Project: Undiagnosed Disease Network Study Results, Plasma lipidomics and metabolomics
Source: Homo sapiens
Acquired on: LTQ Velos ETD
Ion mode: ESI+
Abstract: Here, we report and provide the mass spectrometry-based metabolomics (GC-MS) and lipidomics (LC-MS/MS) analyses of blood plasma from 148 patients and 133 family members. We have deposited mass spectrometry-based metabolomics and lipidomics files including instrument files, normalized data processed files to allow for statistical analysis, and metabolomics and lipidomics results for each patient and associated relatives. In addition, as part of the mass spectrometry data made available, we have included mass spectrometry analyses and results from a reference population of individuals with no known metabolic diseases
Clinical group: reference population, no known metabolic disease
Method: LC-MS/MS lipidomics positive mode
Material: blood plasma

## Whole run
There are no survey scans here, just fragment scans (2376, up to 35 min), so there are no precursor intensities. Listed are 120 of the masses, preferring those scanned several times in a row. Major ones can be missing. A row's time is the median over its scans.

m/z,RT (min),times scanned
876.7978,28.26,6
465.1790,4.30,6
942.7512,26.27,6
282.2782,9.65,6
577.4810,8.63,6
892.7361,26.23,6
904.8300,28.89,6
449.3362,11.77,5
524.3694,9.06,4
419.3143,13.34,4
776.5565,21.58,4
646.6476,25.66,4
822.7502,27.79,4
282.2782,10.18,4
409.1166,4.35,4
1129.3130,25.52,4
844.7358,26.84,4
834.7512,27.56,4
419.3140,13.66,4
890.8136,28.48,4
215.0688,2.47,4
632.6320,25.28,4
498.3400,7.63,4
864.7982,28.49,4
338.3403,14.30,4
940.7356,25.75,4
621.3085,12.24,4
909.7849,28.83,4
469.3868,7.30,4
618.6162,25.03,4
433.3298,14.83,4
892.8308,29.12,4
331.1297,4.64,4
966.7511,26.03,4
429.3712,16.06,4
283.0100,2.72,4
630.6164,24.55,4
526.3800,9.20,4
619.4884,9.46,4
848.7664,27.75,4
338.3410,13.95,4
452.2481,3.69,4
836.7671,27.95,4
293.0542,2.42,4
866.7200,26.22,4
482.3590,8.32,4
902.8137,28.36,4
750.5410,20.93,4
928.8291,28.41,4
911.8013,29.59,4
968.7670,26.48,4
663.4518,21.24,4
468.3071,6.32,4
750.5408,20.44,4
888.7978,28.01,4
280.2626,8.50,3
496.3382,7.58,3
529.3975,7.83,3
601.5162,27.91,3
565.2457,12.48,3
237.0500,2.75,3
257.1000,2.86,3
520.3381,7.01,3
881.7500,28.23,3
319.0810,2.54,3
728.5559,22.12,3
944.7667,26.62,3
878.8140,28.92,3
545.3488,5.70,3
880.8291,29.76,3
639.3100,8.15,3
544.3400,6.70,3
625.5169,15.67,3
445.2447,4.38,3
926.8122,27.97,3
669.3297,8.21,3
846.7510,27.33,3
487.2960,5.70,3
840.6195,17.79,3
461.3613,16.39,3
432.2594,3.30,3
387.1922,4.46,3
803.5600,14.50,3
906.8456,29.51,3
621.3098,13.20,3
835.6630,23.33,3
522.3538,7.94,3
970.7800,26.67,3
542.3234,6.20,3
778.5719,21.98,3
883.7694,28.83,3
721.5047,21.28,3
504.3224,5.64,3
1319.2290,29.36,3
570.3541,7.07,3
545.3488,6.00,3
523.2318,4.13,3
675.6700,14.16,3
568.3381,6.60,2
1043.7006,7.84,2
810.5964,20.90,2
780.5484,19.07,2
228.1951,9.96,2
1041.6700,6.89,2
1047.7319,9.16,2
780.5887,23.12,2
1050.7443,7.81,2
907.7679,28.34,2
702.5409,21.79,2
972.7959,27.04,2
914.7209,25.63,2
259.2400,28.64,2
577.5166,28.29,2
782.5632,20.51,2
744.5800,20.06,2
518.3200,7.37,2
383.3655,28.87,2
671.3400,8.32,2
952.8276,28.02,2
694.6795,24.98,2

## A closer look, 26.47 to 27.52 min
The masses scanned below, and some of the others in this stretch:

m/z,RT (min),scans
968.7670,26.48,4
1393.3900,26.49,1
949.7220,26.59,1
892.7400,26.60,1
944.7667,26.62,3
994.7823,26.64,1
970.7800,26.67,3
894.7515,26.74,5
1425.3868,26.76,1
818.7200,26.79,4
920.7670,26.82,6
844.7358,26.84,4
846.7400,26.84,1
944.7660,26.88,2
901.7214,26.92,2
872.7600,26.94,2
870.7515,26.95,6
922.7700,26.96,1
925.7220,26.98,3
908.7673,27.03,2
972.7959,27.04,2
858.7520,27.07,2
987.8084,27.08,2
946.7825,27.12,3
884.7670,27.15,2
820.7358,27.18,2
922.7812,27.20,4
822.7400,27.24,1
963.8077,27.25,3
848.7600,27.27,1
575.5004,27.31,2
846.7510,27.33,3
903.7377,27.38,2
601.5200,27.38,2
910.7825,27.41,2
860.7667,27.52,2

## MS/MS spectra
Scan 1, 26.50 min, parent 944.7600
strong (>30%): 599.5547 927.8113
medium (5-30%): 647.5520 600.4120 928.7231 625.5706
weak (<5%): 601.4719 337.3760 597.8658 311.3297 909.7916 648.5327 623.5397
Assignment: Best ion formula, uncertain: C61H100NO6+.

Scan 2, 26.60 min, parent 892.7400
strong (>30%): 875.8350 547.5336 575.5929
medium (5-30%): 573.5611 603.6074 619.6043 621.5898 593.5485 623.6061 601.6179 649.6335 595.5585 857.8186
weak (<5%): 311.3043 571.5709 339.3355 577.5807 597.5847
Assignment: Best ion formula, uncertain: C57H98NO6+. This scan alone may not settle the call.

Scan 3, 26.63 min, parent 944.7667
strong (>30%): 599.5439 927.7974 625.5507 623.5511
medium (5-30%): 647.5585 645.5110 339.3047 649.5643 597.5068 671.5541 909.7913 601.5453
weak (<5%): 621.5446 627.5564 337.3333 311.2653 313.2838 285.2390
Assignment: Best ion formula, uncertain: C61H102NO6+.

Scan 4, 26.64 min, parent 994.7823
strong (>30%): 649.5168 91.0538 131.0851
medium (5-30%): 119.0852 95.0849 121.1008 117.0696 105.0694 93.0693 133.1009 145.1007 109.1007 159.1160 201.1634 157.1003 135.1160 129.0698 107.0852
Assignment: Level 3: TG 62:13 | C65H100O6 | [M+NH4]+.
Annotated peaks:
  m/z 91.0538 C7H7+
  m/z 93.0693 C7H9+
  m/z 95.0849 C7H11+
  m/z 105.0694 C8H9+
  m/z 107.0852 C8H11+
  m/z 109.1007 C8H13+
  m/z 117.0696 C9H9+
  m/z 119.0852 C9H11+
  m/z 121.1008 C9H13+
  m/z 129.0698 C10H9+
  m/z 131.0851 C10H11+
  m/z 133.1009 C10H13+
  m/z 135.1160 C10H15+
  m/z 145.1007 C11H13+
  m/z 157.1003 C12H13+
  m/z 159.1160 C12H15+
  m/z 201.1634 C15H21+
  m/z 649.5168 C43H69O4+

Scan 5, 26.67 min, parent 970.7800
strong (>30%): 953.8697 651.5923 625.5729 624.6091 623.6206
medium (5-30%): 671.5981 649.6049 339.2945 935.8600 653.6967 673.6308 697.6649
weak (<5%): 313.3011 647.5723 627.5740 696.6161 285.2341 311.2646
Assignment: The ion is C63H104NO6+. (p = 0.98). Likely class: Glycerolipids. This scan alone may not settle the call.
Annotated peaks:
  m/z 625.5729 C39H77O5+
  m/z 647.5723 C45H75O2+
  m/z 651.5923 C41H79O5+
  m/z 653.6967 C47H89+
  m/z 673.6308 C41H85O6+
  m/z 697.6649 C51H85+

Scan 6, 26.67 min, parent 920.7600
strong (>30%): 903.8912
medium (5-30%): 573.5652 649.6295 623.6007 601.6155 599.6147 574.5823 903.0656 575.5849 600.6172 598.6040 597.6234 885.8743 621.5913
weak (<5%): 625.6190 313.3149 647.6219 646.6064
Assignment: Best ion formula, uncertain: C59H100NO6+. The selected precursor is its M+2 isotope peak.

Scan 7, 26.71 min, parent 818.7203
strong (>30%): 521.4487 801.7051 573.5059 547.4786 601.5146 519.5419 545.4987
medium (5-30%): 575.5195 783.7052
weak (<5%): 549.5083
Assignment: The ion is C51H96NO6+.

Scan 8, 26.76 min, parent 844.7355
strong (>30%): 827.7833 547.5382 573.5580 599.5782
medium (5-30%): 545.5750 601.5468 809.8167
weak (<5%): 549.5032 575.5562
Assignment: Best ion formula, uncertain: C53H98NO6+. This scan alone may not settle the call. Some main peaks are unassigned, so the spectrum may be mixed.

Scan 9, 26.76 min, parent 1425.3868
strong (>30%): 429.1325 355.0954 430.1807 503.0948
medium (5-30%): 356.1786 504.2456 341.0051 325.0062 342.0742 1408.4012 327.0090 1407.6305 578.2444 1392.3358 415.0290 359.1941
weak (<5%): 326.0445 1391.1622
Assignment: Reads as siloxane background ion. This scan alone may not settle the call. (p = 0.93)

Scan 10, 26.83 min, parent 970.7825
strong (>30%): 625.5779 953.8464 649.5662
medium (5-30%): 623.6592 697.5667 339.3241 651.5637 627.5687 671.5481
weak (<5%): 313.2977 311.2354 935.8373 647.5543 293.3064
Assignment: Best ion formula, uncertain: C63H104NO6+.

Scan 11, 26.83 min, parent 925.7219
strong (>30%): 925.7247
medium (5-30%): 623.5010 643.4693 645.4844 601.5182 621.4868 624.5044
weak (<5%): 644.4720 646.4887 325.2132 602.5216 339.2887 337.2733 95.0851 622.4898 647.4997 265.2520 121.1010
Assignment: Best ion formula, uncertain: C59H98NaO6+.
Annotated peaks:
  m/z 95.0851 C7H11+
  m/z 121.1010 C9H13+
  m/z 265.2520 C18H33O+
  m/z 325.2132 C20H30NaO2+
  m/z 337.2733 C21H37O3+
  m/z 339.2887 C21H39O3+
  m/z 601.5182 C39H69O4+
  m/z 621.4868 C41H65O4+
  m/z 925.7247 C59H98NaO6+ precursor

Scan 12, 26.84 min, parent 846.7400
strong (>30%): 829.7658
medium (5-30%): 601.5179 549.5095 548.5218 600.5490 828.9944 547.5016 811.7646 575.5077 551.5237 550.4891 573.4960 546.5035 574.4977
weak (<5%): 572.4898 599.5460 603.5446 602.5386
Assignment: Best ion formula, uncertain: C53H98NO6+. The selected precursor is its M+2 isotope peak.

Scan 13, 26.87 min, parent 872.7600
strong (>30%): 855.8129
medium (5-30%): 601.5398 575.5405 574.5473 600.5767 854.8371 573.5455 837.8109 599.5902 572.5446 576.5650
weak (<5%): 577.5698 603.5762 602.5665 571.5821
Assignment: The ion is C55H100NO6+. The selected precursor is its M+2 isotope peak.

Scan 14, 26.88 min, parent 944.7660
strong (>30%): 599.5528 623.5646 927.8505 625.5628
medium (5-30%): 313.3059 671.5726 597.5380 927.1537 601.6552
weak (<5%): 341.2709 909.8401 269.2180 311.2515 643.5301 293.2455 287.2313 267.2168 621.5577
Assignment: The ion is C61H102NO6+. (p = 0.93). Likely class: Glycerolipids.
Annotated peaks:
  m/z 597.5380 C44H69+
  m/z 599.5528 C44H71+
  m/z 623.5646 C42H73NO2+•
  m/z 671.5726 C47H75O2+

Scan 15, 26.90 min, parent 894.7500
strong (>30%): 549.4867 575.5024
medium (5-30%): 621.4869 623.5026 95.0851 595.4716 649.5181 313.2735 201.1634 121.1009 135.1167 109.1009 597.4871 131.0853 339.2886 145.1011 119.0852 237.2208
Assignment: Lipid: TG 54:7 (C57H96O6, [M+NH4]+).
Annotated peaks:
  m/z 95.0851 C7H11+
  m/z 109.1009 C8H13+
  m/z 119.0852 C9H11+
  m/z 121.1009 C9H13+
  m/z 131.0853 C10H11+
  m/z 135.1167 C10H15+
  m/z 145.1011 C11H13+
  m/z 201.1634 C15H21+
  m/z 237.2208 C16H29O+
  m/z 313.2735 C19H37O3+
  m/z 339.2886 C21H39O3+
  m/z 549.4867 C35H65O4+
  m/z 575.5024 C37H67O4+
  m/z 595.4716 C39H63O4+
  m/z 597.4871 C39H65O4+
  m/z 621.4869 C41H65O4+
  m/z 623.5026 C41H67O4+
  m/z 649.5181 C43H69O4+

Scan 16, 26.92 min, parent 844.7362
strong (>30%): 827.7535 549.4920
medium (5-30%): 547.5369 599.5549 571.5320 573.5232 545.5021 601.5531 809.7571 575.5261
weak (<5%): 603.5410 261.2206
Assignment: Best ion formula, uncertain: C53H98NO6+. Some main peaks are unassigned, so the spectrum may be mixed.

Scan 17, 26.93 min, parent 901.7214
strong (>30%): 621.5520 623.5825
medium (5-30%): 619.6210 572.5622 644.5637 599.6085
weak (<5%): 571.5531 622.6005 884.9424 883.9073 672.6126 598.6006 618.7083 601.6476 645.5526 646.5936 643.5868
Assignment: The ion is C57H98NaO6+. This scan alone may not settle the call.

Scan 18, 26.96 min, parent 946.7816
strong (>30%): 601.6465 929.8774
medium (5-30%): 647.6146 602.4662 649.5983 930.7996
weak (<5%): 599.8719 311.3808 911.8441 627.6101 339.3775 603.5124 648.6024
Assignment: Best ion formula, uncertain: C61H104NO6+. This scan alone may not settle the call.

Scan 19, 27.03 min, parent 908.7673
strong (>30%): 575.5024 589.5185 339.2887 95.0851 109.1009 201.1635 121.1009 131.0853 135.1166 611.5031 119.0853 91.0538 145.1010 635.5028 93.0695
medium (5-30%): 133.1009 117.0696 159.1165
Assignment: Level 3: TG 55:7 | C58H98O6 | [M+NH4]+.
Annotated peaks:
  m/z 91.0538 C7H7+
  m/z 93.0695 C7H9+
  m/z 95.0851 C7H11+
  m/z 109.1009 C8H13+
  m/z 117.0696 C9H9+
  m/z 119.0853 C9H11+
  m/z 121.1009 C9H13+
  m/z 131.0853 C10H11+
  m/z 133.1009 C10H13+
  m/z 135.1166 C10H15+
  m/z 145.1010 C11H13+
  m/z 159.1165 C12H15+
  m/z 201.1635 C15H21+
  m/z 339.2887 C21H39O3+
  m/z 575.5024 C37H67O4+
  m/z 589.5185 C38H69O4+
  m/z 611.5031 C40H67O4+
  m/z 635.5028 C42H67O4+

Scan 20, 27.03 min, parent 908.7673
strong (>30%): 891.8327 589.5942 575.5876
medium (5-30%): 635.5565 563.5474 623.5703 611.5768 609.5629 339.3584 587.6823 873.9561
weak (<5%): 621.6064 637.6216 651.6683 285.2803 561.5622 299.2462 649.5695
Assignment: Best ion formula, uncertain: C58H102NO6+.

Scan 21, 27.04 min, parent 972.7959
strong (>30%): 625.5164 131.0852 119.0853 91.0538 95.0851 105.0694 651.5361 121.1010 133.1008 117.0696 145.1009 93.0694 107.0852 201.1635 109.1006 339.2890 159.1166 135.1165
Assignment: The ion is C63H106NO6+. (p = 1.00). Likely class: Glycerolipids.
Annotated peaks:
  m/z 91.0538 C7H7+
  m/z 93.0694 C7H9+
  m/z 95.0851 C7H11+
  m/z 105.0694 C8H9+
  m/z 107.0852 C8H11+
  m/z 109.1006 C8H13+
  m/z 117.0696 C9H9+
  m/z 119.0853 C9H11+
  m/z 121.1010 C9H13+
  m/z 131.0852 C10H11+
  m/z 133.1008 C10H13+
  m/z 135.1165 C10H15+
  m/z 145.1009 C11H13+
  m/z 159.1166 C12H15+
  m/z 201.1635 C15H21+
  m/z 339.2890 C21H39O3+
  m/z 625.5164 C41H69O4+
  m/z 651.5361 C46H69NO+•

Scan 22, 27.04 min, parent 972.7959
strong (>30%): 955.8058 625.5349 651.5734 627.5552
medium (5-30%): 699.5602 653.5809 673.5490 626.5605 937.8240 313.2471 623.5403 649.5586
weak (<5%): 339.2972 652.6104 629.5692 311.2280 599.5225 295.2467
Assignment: Best ion formula, uncertain: C63H106NO6+.

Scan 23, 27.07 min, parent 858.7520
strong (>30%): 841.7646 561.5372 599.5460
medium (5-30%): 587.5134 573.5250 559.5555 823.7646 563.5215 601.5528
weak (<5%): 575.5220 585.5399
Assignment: Best ion formula, uncertain: C54H100NO6+.

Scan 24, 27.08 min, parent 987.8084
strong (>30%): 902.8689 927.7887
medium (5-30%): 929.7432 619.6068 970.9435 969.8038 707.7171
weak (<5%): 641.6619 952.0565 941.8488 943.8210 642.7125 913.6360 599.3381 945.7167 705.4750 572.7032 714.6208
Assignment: Best ion formula, uncertain: C63H107N2O6+. This ion alone may not settle the call.

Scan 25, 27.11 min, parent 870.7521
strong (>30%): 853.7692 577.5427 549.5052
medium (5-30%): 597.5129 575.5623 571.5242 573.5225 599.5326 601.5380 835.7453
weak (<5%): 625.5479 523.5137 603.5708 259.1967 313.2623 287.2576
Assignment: Best ion formula, uncertain: C55H100NO6+.

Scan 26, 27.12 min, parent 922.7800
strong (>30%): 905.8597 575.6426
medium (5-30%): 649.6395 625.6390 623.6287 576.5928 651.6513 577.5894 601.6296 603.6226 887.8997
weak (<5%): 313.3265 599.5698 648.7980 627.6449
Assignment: The ion is C59H104NO6+. This scan alone may not settle the call.

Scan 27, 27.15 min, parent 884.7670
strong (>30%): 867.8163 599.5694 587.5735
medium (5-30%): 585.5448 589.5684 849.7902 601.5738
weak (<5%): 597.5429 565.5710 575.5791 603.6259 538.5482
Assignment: The ion is C56H102NO6+. Some main peaks are unassigned, so the spectrum may be mixed.

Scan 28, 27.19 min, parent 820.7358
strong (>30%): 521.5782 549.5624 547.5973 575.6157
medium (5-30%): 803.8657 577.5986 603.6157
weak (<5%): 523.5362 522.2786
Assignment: The ion is C51H98NO6+. This scan alone may not settle the call.

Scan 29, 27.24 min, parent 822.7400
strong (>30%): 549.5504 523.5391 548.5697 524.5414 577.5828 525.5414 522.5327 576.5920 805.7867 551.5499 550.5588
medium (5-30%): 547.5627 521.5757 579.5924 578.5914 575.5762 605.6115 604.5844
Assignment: Best ion formula, uncertain: C51H98NO6+. The selected precursor is its M+2 isotope peak.

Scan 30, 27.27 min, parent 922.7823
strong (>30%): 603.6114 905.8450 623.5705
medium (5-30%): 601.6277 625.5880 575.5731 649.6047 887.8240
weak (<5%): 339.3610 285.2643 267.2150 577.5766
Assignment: Best ion formula, uncertain: C59H104NO6+.

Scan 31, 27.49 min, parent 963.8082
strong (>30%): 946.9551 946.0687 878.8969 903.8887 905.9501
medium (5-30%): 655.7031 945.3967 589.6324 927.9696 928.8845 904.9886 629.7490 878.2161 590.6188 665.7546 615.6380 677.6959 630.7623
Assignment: Best ion formula, uncertain: C61H107N2O6+. This ion alone may not settle the call. Some main peaks are unassigned, so the spectrum may be mixed.

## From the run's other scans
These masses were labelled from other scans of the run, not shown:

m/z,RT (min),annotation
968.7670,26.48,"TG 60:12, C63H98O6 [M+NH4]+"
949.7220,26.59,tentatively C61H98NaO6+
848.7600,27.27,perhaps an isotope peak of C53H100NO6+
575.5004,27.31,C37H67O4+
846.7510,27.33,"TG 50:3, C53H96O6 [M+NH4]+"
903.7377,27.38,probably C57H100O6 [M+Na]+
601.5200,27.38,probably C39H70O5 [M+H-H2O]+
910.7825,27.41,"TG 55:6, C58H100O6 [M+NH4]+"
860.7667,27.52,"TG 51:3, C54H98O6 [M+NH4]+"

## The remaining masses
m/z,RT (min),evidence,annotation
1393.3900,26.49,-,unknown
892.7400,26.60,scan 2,tentatively C57H98NO6+
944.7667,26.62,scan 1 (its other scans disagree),perhaps an isotope peak of C61H100NO6+
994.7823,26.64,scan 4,"TG 62:13, C65H100O6 [M+NH4]+"
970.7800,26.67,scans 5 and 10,probably C63H104NO6+
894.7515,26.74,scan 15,"TG 54:7, C57H96O6 [M+NH4]+"
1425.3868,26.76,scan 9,probably a siloxane background ion
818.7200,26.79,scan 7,probably C51H96NO6+
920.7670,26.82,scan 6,perhaps an isotope peak of C59H100NO6+
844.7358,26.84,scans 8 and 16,tentatively C53H98NO6+ (the spectrum may be mixed)
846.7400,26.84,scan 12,perhaps an isotope peak of C53H98NO6+
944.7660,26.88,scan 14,C61H102NO6+
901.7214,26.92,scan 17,probably C57H98NaO6+
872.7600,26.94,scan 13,perhaps an isotope peak of C55H100NO6+
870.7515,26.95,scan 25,tentatively C55H100NO6+
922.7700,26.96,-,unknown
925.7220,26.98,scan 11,tentatively C59H98NaO6+
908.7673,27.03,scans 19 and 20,"TG 55:7, C58H98O6 [M+NH4]+"
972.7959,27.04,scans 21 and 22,C63H106NO6+
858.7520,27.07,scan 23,tentatively C54H100NO6+
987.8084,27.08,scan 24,tentatively C63H107N2O6+
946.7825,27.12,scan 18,tentatively C61H104NO6+
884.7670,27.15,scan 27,probably C56H102NO6+ (the spectrum may be mixed)
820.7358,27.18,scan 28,probably C51H98NO6+
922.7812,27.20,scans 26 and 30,probably C59H104NO6+
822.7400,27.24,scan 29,perhaps an isotope peak of C51H98NO6+
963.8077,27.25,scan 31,tentatively C61H107N2O6+ (the spectrum may be mixed)